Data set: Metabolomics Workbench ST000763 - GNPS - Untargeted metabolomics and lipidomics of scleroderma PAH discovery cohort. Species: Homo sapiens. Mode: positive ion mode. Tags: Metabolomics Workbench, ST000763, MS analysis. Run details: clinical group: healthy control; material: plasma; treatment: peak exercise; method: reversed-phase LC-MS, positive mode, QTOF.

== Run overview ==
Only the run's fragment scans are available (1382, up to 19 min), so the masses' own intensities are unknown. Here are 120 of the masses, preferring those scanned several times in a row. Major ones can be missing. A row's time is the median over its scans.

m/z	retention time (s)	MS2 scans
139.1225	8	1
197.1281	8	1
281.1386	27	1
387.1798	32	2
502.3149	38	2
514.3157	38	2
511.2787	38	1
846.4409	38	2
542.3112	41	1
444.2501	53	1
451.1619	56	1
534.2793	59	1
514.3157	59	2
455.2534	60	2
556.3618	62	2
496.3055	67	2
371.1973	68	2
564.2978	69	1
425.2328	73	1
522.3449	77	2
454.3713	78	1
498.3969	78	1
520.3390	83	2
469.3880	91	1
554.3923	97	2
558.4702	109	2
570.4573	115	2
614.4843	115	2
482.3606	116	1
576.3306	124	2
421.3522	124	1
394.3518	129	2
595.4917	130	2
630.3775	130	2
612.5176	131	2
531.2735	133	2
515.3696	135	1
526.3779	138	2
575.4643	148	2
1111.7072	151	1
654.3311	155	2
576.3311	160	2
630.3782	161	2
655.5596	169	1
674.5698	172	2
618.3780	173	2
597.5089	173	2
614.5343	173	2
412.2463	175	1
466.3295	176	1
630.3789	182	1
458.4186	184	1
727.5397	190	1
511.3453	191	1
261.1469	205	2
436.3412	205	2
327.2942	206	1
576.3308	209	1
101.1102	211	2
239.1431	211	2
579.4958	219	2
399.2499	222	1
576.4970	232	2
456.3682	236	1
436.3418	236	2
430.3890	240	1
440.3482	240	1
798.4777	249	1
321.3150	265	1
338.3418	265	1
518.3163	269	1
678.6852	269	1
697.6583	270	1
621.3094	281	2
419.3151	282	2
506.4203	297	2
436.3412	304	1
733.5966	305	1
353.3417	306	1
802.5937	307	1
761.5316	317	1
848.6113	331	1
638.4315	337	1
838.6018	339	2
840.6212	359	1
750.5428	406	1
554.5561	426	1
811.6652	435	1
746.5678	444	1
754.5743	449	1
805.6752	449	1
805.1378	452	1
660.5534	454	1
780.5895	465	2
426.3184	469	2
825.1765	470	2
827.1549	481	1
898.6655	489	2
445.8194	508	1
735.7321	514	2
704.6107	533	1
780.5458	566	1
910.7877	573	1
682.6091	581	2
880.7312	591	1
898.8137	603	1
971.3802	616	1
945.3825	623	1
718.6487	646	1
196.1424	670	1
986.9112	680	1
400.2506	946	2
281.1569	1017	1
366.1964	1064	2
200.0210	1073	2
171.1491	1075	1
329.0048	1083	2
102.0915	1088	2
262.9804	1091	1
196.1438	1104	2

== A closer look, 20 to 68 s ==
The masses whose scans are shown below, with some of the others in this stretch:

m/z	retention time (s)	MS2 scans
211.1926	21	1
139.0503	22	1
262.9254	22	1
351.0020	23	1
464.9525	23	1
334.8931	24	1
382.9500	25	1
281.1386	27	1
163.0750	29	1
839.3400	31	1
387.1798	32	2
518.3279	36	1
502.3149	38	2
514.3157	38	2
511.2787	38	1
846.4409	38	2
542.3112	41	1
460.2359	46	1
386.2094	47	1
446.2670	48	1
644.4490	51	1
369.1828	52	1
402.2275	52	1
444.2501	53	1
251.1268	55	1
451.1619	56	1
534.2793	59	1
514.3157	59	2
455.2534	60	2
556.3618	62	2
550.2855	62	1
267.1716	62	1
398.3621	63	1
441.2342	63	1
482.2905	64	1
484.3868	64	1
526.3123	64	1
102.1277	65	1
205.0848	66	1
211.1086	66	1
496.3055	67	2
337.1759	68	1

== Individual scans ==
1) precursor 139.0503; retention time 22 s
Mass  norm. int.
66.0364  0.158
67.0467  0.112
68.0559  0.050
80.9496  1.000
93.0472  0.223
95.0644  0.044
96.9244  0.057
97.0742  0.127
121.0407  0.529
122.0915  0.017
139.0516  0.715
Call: C6H7N2O2+; most likely C6H6N2O2 as [M+H]+. No structure assigned.

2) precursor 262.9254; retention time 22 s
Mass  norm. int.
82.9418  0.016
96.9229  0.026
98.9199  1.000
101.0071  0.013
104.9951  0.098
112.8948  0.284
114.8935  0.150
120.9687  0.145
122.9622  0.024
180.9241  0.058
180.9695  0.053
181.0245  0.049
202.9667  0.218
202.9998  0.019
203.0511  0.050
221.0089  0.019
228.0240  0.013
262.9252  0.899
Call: Likely inorganic or metal-containing ion.

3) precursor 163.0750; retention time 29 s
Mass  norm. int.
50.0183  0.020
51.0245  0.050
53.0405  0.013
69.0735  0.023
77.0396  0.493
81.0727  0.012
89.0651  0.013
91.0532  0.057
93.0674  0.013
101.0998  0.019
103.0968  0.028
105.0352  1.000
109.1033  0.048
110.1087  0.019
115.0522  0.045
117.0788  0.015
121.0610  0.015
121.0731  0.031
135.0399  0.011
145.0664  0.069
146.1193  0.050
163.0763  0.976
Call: The ion is C10H11O2+. Possibly formed in the source.

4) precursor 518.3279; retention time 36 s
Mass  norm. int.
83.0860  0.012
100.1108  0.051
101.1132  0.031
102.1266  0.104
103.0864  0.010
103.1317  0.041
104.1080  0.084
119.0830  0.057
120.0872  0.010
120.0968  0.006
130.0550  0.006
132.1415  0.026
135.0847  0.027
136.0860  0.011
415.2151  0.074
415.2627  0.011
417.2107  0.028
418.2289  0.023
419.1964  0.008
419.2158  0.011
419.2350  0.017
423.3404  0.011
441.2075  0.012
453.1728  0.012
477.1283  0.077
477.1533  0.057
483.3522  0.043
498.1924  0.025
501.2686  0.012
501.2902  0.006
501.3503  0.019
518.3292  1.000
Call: Low-mass fragments fit 103.0864 C4H11N2O+, 102.1266 C6H16N+, 83.0860 C6H11+.

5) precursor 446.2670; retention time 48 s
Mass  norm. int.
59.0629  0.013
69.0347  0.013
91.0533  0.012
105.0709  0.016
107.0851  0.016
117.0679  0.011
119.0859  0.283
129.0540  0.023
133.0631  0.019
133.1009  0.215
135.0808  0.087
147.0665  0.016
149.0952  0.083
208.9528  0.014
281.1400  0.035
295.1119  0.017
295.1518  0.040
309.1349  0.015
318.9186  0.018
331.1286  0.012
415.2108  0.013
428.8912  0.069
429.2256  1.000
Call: Low-mass fragments fit 135.0808 C9H11O+, 133.1009 C10H13+, 119.0859 C9H11+.

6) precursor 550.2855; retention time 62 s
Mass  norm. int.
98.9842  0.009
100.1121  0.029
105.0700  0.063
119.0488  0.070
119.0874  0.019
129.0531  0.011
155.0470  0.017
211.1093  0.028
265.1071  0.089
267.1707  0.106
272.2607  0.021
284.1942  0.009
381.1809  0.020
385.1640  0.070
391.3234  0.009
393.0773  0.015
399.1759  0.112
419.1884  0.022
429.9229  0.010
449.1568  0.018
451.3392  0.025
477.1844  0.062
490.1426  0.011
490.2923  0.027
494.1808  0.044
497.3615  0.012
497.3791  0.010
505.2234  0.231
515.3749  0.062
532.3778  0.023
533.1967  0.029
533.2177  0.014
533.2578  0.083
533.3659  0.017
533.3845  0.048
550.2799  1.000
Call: Mass differences fit NH3 to 533.2578. Low-mass fragments fit 105.0700 C8H9+, 100.1121 C6H14N+.

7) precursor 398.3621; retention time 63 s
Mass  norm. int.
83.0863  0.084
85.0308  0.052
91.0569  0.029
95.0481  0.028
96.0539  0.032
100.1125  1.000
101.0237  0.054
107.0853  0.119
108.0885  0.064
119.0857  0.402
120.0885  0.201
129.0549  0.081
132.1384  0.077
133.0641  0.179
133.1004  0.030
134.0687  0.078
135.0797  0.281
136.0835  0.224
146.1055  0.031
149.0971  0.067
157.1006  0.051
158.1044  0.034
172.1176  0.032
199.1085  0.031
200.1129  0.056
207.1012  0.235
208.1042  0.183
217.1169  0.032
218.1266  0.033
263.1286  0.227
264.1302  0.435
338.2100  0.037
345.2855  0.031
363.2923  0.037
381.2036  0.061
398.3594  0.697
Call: The ion is C24H48NO3+. A better scan would help confirm this.
Peak assignments:
  398.3594 C24H48NO3+ precursor
  157.1006 C12H13+
  135.0797 C9H11O+
  133.0641 C9H9O+
  132.1384 C7H18NO+
  129.0549 C6H9O3+
  119.0857 C9H11+
  107.0853 C8H11+
  101.0237 C4H5O3+
  100.1125 C6H14N+
  83.0863 C6H11+

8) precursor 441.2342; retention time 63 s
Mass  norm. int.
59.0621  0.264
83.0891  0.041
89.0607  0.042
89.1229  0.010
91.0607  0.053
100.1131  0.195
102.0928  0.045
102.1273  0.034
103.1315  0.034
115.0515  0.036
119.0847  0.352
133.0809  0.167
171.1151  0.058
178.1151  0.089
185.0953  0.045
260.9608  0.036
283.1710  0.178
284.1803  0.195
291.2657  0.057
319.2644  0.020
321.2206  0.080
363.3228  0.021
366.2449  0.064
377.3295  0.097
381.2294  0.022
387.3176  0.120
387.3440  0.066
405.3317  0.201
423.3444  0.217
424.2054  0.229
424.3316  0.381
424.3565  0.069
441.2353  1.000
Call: Low-mass fragments fit 119.0847 C9H11+, 102.1273 C6H16N+.

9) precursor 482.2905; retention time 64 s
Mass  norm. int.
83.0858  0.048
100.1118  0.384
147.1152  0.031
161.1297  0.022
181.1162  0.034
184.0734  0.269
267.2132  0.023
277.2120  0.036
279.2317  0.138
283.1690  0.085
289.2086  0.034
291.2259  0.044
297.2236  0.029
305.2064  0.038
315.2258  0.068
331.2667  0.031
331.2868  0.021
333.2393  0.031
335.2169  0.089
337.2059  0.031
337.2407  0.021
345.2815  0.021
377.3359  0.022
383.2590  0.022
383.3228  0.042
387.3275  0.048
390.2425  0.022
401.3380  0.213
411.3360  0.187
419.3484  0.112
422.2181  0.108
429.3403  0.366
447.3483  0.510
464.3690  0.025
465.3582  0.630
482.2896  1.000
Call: Low-mass fragments fit 100.1118 C6H14N+, 83.0858 C6H11+.

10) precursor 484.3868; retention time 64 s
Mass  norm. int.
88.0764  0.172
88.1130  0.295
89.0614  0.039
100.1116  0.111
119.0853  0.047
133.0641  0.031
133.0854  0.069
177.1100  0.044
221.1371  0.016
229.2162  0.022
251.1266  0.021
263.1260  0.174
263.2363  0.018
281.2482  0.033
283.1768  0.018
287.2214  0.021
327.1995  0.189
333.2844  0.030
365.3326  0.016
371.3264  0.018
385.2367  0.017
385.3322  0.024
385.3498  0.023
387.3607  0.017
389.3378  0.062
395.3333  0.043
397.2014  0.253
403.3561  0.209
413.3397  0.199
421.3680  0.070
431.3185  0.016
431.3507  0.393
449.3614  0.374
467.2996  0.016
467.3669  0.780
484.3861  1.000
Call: Low-mass fragments fit 119.0853 C9H11+, 100.1116 C6H14N+, 88.0764 C4H10NO+.

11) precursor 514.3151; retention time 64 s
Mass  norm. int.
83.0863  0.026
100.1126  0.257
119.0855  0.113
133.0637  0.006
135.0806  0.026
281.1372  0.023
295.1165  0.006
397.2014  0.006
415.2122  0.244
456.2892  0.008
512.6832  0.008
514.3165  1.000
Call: Ranked ion formulas (unconfirmed): C30H44NO6+, score 0.55. If C30H44NO6+: assigned ions: 415.2122 C24H31O6+, 281.1372 C15H21O5+, 135.0806 C9H11O+, 119.0855 C9H11+, 100.1126 C6H14N+, 83.0863 C6H11+.

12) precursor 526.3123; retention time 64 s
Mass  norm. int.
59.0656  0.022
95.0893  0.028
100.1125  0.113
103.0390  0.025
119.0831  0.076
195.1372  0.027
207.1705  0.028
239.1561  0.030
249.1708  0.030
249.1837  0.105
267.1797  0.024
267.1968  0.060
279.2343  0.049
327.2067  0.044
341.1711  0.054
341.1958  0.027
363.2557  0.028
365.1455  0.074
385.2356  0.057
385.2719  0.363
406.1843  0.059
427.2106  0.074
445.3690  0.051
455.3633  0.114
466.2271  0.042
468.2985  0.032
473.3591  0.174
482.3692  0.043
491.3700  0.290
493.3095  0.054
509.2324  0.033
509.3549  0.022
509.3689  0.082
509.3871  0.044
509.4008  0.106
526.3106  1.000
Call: Low-mass fragments fit 103.0390 C4H7O3+, 100.1125 C6H14N+.

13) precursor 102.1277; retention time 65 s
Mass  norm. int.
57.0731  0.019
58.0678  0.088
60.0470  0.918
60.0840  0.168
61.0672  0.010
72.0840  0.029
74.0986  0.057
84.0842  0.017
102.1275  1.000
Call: Ion formula probably C6H16N+.

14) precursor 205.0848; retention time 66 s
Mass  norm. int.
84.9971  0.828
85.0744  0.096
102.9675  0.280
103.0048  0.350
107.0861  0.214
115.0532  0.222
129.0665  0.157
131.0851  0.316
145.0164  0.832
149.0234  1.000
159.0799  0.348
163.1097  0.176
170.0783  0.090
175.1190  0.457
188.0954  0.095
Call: The ion is C12H13O3+. A better scan would help confirm this.

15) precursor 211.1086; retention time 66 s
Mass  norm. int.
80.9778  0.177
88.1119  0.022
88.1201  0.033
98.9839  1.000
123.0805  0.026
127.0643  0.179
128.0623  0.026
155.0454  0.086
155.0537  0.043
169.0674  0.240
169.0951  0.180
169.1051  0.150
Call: C8H20O4P+; most likely C8H19O4P as [M+H]+. No structure assigned. Class: Organic phosphoric acids and derivatives. A better scan would help confirm this.
Peak assignments:
  98.9839 H4O4P+
Structure candidates for C8H19O4P [M+H]+, most likely first:
  35% Di-n-butyl phosphate, CCCCOP(=O)(O)OCCCC
  4% butyl 2-methylpropyl hydrogen phosphate, CCCCOP(=O)(O)OCC(C)C
  3% Octyl dihydrogen phosphate, CCCCCCCCOP(=O)(O)O
  58% other

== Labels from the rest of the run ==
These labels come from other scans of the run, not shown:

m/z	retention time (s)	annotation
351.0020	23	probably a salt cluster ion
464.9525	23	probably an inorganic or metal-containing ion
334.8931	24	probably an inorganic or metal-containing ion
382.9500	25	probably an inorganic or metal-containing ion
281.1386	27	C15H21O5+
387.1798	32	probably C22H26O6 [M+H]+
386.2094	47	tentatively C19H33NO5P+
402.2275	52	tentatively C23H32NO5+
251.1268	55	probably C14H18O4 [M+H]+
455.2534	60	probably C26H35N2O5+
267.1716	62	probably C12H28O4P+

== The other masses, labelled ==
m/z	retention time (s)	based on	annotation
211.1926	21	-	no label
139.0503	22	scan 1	probably C6H6N2O2 [M+H]+
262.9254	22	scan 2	probably an inorganic or metal-containing ion
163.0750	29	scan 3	probably C10H11O2+
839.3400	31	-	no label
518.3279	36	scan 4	no label
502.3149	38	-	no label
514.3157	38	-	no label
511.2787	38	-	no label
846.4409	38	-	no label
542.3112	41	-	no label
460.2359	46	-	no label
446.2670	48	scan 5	no label
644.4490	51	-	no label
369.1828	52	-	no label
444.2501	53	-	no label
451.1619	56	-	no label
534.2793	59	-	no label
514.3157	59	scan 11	no label
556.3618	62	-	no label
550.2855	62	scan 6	no label
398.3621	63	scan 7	probably C24H48NO3+
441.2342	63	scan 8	no label
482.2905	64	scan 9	no label
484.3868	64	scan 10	no label
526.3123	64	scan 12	no label
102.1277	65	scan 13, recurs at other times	tentatively C6H16N+ (perhaps background, or a peak's tail)
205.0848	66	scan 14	probably C12H13O3+
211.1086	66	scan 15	probably C8H19O4P [M+H]+
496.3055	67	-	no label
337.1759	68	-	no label